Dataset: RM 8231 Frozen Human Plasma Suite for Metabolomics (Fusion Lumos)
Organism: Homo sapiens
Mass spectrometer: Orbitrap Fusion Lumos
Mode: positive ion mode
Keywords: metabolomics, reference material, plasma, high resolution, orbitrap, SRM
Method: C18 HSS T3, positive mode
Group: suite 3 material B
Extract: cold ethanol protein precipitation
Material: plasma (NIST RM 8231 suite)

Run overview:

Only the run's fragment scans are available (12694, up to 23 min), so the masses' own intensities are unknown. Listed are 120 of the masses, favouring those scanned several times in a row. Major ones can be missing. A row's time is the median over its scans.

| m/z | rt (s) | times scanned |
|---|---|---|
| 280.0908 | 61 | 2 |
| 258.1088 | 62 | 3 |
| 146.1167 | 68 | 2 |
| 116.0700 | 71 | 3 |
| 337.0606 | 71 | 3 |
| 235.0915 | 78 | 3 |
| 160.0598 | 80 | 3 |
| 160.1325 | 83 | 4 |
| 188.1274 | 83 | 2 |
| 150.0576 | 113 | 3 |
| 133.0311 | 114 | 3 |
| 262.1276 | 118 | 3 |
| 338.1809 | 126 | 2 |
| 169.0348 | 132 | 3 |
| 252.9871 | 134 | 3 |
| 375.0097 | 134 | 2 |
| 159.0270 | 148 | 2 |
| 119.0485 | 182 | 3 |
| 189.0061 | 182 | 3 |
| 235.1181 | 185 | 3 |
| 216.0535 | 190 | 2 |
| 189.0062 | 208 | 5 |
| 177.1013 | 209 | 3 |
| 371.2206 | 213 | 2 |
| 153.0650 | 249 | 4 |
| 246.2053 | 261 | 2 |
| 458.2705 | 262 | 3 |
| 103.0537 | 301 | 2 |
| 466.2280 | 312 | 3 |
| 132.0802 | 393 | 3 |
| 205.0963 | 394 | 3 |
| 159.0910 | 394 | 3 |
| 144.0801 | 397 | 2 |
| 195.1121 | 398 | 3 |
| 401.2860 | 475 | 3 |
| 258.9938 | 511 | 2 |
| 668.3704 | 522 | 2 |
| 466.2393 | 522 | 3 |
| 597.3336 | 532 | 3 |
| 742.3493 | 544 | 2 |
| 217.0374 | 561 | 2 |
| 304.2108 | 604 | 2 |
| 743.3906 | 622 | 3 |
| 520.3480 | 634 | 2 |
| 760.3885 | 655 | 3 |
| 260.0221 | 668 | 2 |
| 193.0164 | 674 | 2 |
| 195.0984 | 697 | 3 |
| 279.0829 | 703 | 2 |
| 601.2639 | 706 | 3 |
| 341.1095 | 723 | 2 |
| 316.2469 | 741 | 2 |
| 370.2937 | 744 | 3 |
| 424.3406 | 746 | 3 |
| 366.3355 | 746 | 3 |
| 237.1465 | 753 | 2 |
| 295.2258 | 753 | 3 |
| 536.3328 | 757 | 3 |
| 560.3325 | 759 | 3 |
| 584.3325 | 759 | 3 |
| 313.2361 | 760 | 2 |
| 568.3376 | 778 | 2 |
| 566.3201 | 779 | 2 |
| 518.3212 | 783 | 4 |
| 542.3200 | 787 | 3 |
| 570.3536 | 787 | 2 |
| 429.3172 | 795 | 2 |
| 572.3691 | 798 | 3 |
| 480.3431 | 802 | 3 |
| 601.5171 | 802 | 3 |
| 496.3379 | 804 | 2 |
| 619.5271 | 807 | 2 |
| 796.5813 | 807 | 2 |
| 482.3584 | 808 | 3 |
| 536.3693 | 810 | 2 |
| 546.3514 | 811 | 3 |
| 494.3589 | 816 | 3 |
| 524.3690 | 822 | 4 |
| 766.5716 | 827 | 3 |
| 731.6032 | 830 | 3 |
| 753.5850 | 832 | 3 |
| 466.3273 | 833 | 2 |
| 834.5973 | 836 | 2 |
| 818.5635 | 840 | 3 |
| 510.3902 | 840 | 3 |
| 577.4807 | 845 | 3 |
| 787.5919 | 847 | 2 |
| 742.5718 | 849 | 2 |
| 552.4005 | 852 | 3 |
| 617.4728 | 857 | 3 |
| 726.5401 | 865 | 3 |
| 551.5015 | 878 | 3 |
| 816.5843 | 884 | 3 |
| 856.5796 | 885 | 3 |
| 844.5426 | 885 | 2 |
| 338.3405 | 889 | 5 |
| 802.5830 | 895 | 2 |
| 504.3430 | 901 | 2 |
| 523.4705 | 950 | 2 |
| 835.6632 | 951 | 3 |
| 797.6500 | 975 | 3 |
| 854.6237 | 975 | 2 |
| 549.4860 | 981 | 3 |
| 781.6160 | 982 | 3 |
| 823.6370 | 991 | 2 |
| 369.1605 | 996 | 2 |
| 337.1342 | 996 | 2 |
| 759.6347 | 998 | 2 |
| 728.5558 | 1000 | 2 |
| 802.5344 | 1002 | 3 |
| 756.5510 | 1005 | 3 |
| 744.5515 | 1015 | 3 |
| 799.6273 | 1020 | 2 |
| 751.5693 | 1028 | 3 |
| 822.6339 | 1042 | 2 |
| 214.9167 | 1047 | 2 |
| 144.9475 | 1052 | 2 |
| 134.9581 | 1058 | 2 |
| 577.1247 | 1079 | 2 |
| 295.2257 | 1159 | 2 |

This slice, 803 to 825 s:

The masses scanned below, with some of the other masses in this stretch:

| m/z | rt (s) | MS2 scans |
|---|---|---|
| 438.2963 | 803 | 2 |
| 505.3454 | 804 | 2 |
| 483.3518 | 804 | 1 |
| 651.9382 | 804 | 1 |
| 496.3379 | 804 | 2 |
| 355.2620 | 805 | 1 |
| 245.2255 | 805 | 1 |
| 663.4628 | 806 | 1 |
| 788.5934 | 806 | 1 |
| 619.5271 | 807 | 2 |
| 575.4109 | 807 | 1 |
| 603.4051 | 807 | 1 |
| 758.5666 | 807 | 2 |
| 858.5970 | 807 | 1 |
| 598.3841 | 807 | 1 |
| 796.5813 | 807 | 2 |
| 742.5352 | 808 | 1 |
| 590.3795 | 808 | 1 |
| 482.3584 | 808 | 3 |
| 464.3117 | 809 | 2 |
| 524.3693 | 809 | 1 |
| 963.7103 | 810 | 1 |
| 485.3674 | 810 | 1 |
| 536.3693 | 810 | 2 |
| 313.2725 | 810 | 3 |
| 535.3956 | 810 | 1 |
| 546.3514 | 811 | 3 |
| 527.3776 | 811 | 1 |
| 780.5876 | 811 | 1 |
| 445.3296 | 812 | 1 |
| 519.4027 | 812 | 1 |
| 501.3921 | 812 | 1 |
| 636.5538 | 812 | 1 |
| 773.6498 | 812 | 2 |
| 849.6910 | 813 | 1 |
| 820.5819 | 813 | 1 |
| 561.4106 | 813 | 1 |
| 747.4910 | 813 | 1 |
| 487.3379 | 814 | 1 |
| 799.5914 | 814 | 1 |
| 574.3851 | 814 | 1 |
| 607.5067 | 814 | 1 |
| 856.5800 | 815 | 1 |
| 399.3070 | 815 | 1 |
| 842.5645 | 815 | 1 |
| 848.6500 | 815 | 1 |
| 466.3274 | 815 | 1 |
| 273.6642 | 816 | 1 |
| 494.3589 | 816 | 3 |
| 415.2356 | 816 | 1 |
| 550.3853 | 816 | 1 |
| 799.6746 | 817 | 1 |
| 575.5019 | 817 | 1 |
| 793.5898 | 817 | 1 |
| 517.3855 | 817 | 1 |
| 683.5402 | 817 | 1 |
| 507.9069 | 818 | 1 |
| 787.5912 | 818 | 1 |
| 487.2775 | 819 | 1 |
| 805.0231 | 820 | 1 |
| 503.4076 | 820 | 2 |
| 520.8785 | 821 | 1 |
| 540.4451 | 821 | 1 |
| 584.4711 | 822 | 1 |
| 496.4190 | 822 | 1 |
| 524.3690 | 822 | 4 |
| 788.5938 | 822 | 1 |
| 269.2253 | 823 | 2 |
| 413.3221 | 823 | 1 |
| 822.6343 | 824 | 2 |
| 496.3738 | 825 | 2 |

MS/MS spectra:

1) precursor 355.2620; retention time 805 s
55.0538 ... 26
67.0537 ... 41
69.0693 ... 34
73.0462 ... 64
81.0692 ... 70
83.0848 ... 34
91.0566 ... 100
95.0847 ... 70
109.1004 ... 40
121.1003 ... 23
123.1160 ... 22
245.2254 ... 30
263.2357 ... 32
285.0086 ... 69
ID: Best ion formula, uncertain: C24H35O2+. A better scan would help confirm this. Estimated probability 0.87.
Annotated peaks:
  m/z 55.0538 C4H7+
  m/z 67.0537 C5H7+
  m/z 69.0693 C5H9+
  m/z 81.0692 C6H9+
  m/z 83.0848 C6H11+
  m/z 95.0847 C7H11+
  m/z 109.1004 C8H13+
  m/z 121.1003 C9H13+
  m/z 123.1160 C9H15+
  m/z 245.2254 C18H29+
  m/z 263.2357 C18H31O+ (C6H4O lost)

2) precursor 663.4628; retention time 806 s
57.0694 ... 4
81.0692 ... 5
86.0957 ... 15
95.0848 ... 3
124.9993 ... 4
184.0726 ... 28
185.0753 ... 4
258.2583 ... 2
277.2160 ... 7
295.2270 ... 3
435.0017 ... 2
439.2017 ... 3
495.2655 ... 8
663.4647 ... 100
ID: Low-mass fragments fit 95.0848 C7H11+, 86.0957 C5H12N+, 81.0692 C6H9+, 57.0694 C4H9+.

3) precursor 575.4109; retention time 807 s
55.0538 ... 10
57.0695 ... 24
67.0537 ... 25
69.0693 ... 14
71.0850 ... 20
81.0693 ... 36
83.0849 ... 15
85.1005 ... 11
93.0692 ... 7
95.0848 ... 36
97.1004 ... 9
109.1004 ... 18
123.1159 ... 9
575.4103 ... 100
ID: Ion C29H60NaO9+, likely [M+Na]+ of C29H60O9; structure open. Another ion of the same compound would help confirm this. Estimated probability 0.83.
Annotated peaks:
  m/z 55.0538 C4H7+
  m/z 57.0695 C4H9+
  m/z 67.0537 C5H7+
  m/z 69.0693 C5H9+
  m/z 71.0850 C5H11+
  m/z 81.0693 C6H9+
  m/z 83.0849 C6H11+
  m/z 85.1005 C6H13+
  m/z 93.0692 C7H9+
  m/z 95.0848 C7H11+
  m/z 97.1004 C7H13+
  m/z 109.1004 C8H13+
  m/z 123.1159 C9H15+
  m/z 575.4103 precursor

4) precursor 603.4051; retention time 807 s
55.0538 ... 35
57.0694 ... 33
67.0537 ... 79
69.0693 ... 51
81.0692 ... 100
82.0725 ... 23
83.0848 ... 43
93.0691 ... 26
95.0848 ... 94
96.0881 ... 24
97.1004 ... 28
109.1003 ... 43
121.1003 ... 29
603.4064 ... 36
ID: Low-mass fragments fit 121.1003 C9H13+, 109.1003 C8H13+, 97.1004 C7H13+, 95.0848 C7H11+, 93.0691 C7H9+, 83.0848 C6H11+, 81.0692 C6H9+, 69.0693 C5H9+, 67.0537 C5H7+, 57.0694 C4H9+, 55.0538 C4H7+.

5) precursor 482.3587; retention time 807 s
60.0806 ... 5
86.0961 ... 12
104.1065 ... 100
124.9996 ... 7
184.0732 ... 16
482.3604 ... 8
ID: [M+H]+ of LPC O-16:0, C24H52NO6P; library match, given at the level the spectrum supports. The spectrum gives chain length, not branching or attachment site.
Annotated peaks:
  m/z 60.0806 C3H10N+
  m/z 86.0961 C5H12N+
  m/z 104.1065 C5H14NO+
  m/z 124.9996 C2H6O4P+
  m/z 482.3604 precursor

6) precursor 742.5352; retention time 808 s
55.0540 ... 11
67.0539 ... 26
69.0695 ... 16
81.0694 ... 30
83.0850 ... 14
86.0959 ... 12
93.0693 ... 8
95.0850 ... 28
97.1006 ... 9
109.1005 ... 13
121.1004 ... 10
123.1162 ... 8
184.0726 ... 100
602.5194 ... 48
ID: Best ion formula, uncertain: C41H77NO8P+. Estimated probability 0.54.
Annotated peaks:
  m/z 55.0540 C4H7+
  m/z 67.0539 C5H7+
  m/z 69.0695 C5H9+
  m/z 81.0694 C6H9+
  m/z 83.0850 C6H11+
  m/z 86.0959 C5H12N+
  m/z 93.0693 C7H9+
  m/z 95.0850 C7H11+
  m/z 97.1006 C7H13+
  m/z 109.1005 C8H13+
  m/z 121.1004 C9H13+
  m/z 123.1162 C9H15+
  m/z 184.0726 C5H15NO4P+

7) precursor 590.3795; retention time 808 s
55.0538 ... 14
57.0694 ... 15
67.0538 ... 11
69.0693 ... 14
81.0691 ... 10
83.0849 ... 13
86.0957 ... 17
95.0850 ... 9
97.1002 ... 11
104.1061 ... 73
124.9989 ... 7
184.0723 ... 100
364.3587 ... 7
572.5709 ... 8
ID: Likely the lipid PC 22:2 (C30H56NO8P, [M+H]+). Estimated probability 0.71.
Annotated peaks:
  m/z 55.0538 C4H7+
  m/z 57.0694 C4H9+
  m/z 67.0538 C5H7+
  m/z 69.0693 C5H9+
  m/z 81.0691 C6H9+
  m/z 83.0849 C6H11+
  m/z 86.0957 C5H12N+
  m/z 95.0850 C7H11+
  m/z 97.1002 C7H13+
  m/z 104.1061 C5H14NO+
  m/z 124.9989 C2H6O4P+
  m/z 184.0723 C5H15NO4P+

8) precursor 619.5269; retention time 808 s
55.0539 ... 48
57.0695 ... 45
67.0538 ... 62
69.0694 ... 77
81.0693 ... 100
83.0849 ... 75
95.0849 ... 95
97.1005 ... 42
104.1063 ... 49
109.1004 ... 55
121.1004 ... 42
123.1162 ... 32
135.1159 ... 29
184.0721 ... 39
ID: Low-mass fragments fit 135.1159 C10H15+, 123.1162 C9H15+, 121.1004 C9H13+, 109.1004 C8H13+, 104.1063 C5H14NO+, 97.1005 C7H13+, 95.0849 C7H11+, 83.0849 C6H11+, 81.0693 C6H9+, 69.0694 C5H9+, 67.0538 C5H7+, 57.0695 C4H9+, 55.0539 C4H7+. Often a marker: 104.1063 (choline); isomers are possible.

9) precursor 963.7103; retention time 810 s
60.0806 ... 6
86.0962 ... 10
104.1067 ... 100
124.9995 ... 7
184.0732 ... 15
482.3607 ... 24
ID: Elutes with scan 5, and together they fit one molecule, C24H52NO6P, as [M+H]+ there and [2M+H]+ here. So this ion is probably C48H105N2O12P2+.
Annotated peaks:
  m/z 60.0806 C3H10N+
  m/z 86.0962 C5H12N+
  m/z 104.1067 C5H14NO+
  m/z 124.9995 C2H6O4P+
  m/z 482.3607 C31H48NO3+

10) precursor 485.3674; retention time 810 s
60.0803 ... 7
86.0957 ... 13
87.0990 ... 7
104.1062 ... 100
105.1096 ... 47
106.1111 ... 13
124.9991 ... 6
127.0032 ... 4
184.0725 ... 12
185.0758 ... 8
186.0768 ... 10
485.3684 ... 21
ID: Low-mass fragments fit 104.1062 C5H14NO+, 86.0957 C5H12N+, 60.0803 C3H10N+. Often a marker: 104.1062 (choline); isomers are possible.

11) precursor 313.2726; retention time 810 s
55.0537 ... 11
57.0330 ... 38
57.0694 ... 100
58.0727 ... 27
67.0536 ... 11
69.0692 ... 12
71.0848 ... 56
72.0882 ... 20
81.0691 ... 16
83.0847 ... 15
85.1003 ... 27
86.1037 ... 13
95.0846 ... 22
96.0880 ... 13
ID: A weak lead: MG 16:0, C19H38O4, [M+H-H2O]+. Estimated probability 0.50.
Annotated peaks:
  m/z 55.0537 C4H7+
  m/z 57.0330 C3H5O+
  m/z 57.0694 C4H9+
  m/z 67.0536 C5H7+
  m/z 69.0692 C5H9+
  m/z 71.0848 C5H11+
  m/z 81.0691 C6H9+
  m/z 83.0847 C6H11+
  m/z 85.1003 C6H13+
  m/z 95.0846 C7H11+

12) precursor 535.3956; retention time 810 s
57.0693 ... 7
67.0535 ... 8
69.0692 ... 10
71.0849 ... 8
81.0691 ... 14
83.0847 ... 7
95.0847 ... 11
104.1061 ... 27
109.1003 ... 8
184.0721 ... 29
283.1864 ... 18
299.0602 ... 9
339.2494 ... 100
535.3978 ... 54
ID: Low-mass fragments fit 109.1003 C8H13+, 104.1061 C5H14NO+, 95.0847 C7H11+, 83.0847 C6H11+, 81.0691 C6H9+, 71.0849 C5H11+, 69.0692 C5H9+, 67.0535 C5H7+, 57.0693 C4H9+. Often a marker: 104.1061 (choline); isomers are possible.

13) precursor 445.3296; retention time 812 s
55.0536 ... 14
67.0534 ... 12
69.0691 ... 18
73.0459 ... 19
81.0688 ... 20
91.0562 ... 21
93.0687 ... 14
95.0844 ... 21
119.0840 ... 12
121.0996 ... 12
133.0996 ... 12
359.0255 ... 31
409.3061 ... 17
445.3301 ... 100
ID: Best ion formula, uncertain: C28H45O4+. Estimated probability 0.69.
Annotated peaks:
  m/z 55.0536 C4H7+
  m/z 67.0534 C5H7+
  m/z 69.0691 C5H9+
  m/z 81.0688 C6H9+
  m/z 93.0687 C7H9+
  m/z 95.0844 C7H11+
  m/z 119.0840 C9H11+
  m/z 121.0996 C9H13+
  m/z 133.0996 C10H13+
  m/z 409.3061 C28H41O2+ (2 H2O lost)
  m/z 445.3301 precursor

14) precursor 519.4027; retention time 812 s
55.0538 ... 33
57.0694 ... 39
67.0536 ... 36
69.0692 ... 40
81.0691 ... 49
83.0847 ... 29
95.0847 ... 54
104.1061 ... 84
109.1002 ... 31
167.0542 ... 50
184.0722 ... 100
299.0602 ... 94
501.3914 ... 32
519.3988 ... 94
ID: Mass differences fit H2O to 501.3914. Low-mass fragments fit 109.1002 C8H13+, 104.1061 C5H14NO+, 95.0847 C7H11+, 83.0847 C6H11+, 81.0691 C6H9+, 69.0692 C5H9+, 67.0536 C5H7+, 57.0694 C4H9+, 55.0538 C4H7+. Often a marker: 104.1061 (choline); isomers are possible.

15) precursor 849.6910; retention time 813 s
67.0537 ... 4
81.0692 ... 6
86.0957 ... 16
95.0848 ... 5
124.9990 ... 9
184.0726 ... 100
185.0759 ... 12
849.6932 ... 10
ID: Low-mass fragments fit 95.0848 C7H11+, 86.0957 C5H12N+, 81.0692 C6H9+.

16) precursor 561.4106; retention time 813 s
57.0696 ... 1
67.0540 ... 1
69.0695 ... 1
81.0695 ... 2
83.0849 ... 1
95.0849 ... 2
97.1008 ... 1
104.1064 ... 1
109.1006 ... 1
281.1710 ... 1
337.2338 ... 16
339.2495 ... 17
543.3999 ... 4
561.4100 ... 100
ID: Low-mass fragments fit 109.1006 C8H13+, 104.1064 C5H14NO+, 95.0849 C7H11+, 83.0849 C6H11+, 81.0695 C6H9+, 67.0540 C5H7+.

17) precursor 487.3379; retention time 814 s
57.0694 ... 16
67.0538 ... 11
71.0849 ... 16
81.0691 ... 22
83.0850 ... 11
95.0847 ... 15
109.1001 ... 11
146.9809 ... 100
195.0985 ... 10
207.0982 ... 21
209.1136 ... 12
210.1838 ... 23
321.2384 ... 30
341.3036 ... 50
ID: Low-mass fragments fit 109.1001 C8H13+, 95.0847 C7H11+, 83.0850 C6H11+, 81.0691 C6H9+, 71.0849 C5H11+, 67.0538 C5H7+, 57.0694 C4H9+.

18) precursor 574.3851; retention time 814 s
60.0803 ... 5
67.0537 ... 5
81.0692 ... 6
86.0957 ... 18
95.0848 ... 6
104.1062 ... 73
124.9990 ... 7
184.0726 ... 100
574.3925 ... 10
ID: Fragments are those of a lysophosphatidylcholine. Mass fits LPC 22:3, C30H56NO7P, as [M+H]+. Double-bond position and branching are not determined.
Annotated peaks:
  m/z 60.0803 C3H10N+
  m/z 67.0537 C5H7+
  m/z 81.0692 C6H9+
  m/z 86.0957 C5H12N+
  m/z 95.0848 C7H11+
  m/z 104.1062 C5H14NO+
  m/z 124.9990 C2H6O4P+
  m/z 184.0726 C5H15NO4P+

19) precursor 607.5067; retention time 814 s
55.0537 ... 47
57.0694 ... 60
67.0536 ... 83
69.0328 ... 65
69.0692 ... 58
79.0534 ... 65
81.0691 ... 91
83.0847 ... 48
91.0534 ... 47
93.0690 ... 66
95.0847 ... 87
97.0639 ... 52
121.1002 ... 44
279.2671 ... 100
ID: Best ion formula, uncertain: C41H67O3+.
Annotated peaks:
  m/z 55.0537 C4H7+
  m/z 57.0694 C4H9+
  m/z 67.0536 C5H7+
  m/z 69.0328 C4H5O+
  m/z 69.0692 C5H9+
  m/z 79.0534 C6H7+
  m/z 81.0691 C6H9+
  m/z 83.0847 C6H11+
  m/z 91.0534 C7H7+
  m/z 93.0690 C7H9+
  m/z 95.0847 C7H11+
  m/z 97.0639 C6H9O+
  m/z 121.1002 C9H13+
  m/z 279.2671 C19H35O+

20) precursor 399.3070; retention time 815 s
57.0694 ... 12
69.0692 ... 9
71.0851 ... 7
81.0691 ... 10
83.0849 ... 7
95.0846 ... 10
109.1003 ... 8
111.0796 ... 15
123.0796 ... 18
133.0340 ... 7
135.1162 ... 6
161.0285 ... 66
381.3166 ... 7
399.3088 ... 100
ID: Best ion formula, uncertain: C23H43O5+. Estimated probability 0.61.
Annotated peaks:
  m/z 57.0694 C4H9+
  m/z 69.0692 C5H9+
  m/z 71.0851 C5H11+
  m/z 81.0691 C6H9+
  m/z 83.0849 C6H11+
  m/z 95.0846 C7H11+
  m/z 109.1003 C8H13+
  m/z 111.0796 C7H11O+
  m/z 123.0796 C8H11O+
  m/z 135.1162 C10H15+
  m/z 399.3088 precursor

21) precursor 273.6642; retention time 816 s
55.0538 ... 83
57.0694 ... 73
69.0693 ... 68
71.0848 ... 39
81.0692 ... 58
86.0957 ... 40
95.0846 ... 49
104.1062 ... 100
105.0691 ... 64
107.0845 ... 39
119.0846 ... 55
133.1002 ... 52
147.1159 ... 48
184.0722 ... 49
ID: Low-mass fragments fit 71.0848 C5H11+, 69.0693 C5H9+, 57.0694 C4H9+, 55.0538 C4H7+.

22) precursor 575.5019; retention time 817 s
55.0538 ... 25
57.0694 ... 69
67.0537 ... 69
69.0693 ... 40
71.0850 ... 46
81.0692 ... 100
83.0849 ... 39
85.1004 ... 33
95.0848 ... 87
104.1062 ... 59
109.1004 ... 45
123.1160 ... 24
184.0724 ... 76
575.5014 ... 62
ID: Low-mass fragments fit 123.1160 C9H15+, 109.1004 C8H13+, 104.1062 C5H14NO+, 95.0848 C7H11+, 85.1004 C6H13+, 83.0849 C6H11+, 81.0692 C6H9+, 71.0850 C5H11+, 69.0693 C5H9+, 67.0537 C5H7+, 57.0694 C4H9+, 55.0538 C4H7+. Often a marker: 104.1062 (choline); isomers are possible.

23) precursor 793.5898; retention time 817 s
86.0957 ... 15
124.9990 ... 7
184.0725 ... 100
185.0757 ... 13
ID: A weak lead: PC O-38:6, C46H82NO7P, [M+H]+. What was isolated is the M+1 isotope of that ion. Estimated probability 0.69.

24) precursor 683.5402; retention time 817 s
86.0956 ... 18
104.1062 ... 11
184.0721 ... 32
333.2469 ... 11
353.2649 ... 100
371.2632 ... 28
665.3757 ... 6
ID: Low-mass fragments fit 104.1062 C5H14NO+, 86.0956 C5H12N+.

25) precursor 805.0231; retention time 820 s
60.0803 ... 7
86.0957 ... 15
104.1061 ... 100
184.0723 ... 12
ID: Low-mass fragments fit 104.1061 C5H14NO+, 86.0957 C5H12N+, 60.0803 C3H10N+. Often a marker: 104.1061 (choline); isomers are possible.

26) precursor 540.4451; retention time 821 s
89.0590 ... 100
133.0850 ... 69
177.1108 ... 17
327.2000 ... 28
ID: Tentatively CCCCCCCCCCCCCCOCCOCCOCCOCCOCCOCCOCCO or a related isomer (C28H58O8, [M+NH4]+). Estimated probability 0.60. Likely class: Organooxygen compounds.
Annotated peaks:
  m/z 327.2000 C14H31O8+

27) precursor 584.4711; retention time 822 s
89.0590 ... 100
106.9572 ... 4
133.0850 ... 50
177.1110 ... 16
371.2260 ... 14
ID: Tentatively CCCCCCCCCCCCCCOCCOCCOCCOCCOCCOCCOCCOCCO or a related isomer (C30H62O9, [M+NH4]+). Estimated probability 0.60. Likely class: Organooxygen compounds.
Annotated peaks:
  m/z 89.0590 C4H9O2+
  m/z 133.0850 C6H13O3+
  m/z 177.1110 C8H17O4+
  m/z 371.2260 C16H35O9+

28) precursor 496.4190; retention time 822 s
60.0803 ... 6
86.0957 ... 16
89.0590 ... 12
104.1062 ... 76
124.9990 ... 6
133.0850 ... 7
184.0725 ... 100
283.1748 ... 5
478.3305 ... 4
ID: Low-mass fragments fit 133.0850 C6H13O3+, 104.1062 C5H14NO+, 89.0590 C4H9O2+, 86.0957 C5H12N+, 60.0803 C3H10N+. Often a marker: 104.1062 (choline); isomers are possible.

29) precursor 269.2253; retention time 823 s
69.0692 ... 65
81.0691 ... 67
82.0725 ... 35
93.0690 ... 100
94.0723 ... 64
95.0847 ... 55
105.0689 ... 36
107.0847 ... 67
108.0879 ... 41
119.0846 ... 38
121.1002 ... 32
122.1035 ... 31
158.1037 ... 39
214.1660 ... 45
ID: Best ion formula, uncertain: C20H29+. Estimated probability 0.59.
Annotated peaks:
  m/z 69.0692 C5H9+
  m/z 81.0691 C6H9+
  m/z 93.0690 C7H9+
  m/z 95.0847 C7H11+
  m/z 105.0689 C8H9+
  m/z 107.0847 C8H11+
  m/z 119.0846 C9H11+
  m/z 121.1002 C9H13+

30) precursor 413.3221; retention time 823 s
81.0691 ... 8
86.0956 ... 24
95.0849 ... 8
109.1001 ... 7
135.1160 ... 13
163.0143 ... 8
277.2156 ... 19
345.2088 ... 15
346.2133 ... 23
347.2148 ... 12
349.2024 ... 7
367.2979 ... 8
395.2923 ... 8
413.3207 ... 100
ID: Low-mass fragments fit 135.1160 C10H15+, 109.1001 C8H13+, 95.0849 C7H11+, 86.0956 C5H12N+, 81.0691 C6H9+.

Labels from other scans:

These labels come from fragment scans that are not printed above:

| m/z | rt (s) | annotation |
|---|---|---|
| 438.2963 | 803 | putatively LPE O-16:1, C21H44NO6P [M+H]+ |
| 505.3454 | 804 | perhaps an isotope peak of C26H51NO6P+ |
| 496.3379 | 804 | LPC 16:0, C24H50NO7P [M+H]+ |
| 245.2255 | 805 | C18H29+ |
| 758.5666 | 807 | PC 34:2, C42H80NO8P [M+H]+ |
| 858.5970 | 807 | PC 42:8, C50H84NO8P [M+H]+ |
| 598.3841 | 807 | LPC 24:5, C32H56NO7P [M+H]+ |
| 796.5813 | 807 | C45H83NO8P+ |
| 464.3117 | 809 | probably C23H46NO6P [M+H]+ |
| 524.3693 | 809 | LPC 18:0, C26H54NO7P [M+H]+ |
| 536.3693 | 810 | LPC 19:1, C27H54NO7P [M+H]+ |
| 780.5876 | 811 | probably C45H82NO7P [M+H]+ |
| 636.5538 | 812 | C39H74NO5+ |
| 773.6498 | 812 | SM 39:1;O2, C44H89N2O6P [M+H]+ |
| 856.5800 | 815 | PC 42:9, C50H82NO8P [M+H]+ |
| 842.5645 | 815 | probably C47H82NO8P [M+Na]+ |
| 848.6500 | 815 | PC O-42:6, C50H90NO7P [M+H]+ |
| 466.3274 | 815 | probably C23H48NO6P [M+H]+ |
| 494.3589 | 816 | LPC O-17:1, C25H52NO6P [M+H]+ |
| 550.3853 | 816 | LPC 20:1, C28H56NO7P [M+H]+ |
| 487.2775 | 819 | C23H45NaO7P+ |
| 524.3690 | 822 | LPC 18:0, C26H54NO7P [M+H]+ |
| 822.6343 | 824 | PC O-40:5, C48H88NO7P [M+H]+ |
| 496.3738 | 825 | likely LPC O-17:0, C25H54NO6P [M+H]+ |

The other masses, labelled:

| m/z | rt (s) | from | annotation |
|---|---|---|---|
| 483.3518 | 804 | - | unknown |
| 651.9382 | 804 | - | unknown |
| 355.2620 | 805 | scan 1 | tentatively C24H35O2+ |
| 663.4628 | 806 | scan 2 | unknown |
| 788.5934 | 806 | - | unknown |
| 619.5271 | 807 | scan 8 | unknown |
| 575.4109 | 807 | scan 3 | probably C29H60O9 [M+Na]+ |
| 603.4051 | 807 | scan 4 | unknown |
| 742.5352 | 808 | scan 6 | tentatively C41H77NO8P+ |
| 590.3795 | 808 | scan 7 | likely PC 22:2, C30H56NO8P [M+H]+ |
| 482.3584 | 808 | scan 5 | putatively LPC O-16:0, C24H52NO6P [M+H]+ |
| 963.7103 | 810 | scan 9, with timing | probably [2M+H]+ of the molecule that gives 482.3584 (putatively LPC O-16:0) |
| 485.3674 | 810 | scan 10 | unknown |
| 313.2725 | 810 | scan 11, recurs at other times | tentatively MG 16:0, C19H38O4 [M+H-H2O]+ (perhaps background, or a peak's tail) |
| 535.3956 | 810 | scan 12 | unknown |
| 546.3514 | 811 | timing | probably [M+Na]+ of the molecule that gives 524.3693 (LPC 18:0) |
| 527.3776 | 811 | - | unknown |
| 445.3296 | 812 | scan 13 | tentatively C28H45O4+ |
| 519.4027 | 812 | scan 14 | unknown |
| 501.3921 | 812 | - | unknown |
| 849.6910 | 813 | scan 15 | unknown |
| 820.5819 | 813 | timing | probably [M+H]+ of the molecule that gives 842.5645 (C47H82NO8P) |
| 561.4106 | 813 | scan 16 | unknown |
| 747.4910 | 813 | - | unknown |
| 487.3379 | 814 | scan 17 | unknown |
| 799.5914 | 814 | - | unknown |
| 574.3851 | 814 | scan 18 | LPC 22:3, C30H56NO7P [M+H]+ |
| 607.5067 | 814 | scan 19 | tentatively C41H67O3+ |
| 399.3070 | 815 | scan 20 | tentatively C23H43O5+ |
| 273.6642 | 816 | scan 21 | unknown |
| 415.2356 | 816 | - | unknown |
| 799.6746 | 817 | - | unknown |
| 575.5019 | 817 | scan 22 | unknown |
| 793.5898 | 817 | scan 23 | perhaps an isotope peak of C46H83NO7P+ |
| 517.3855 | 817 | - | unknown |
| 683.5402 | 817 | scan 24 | unknown |
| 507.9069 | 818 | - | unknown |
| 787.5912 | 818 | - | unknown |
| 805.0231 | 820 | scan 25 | unknown |
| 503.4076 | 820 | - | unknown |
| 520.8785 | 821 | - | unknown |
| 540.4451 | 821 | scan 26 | tentatively CCCCCCCCCCCCCCOCCOCCOCCOCCOCCOCCOCCO or an isomer, C28H58O8 [M+NH4]+, usually a lab contaminant |
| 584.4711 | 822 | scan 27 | tentatively CCCCCCCCCCCCCCOCCOCCOCCOCCOCCOCCOCCOCCO or an isomer, C30H62O9 [M+NH4]+, usually a lab contaminant |
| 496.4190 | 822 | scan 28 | unknown |
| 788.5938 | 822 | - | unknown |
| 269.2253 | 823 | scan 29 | tentatively C20H29+ |
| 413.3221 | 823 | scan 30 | unknown |

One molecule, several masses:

- At 808 s, 2 masses probably come from one molecule, putatively LPC O-16:0 (C24H52NO6P): 482.3584 [M+H]+ and 963.7103 [2M+H]+.
- At 809 s, 2 masses probably come from one molecule, LPC 18:0 (C26H54NO7P): 524.3693 [M+H]+ and 546.3514 [M+Na]+.
- At 815 s, 2 masses probably come from one molecule, C47H82NO8P: 842.5645 [M+Na]+ and 820.5819 [M+H]+.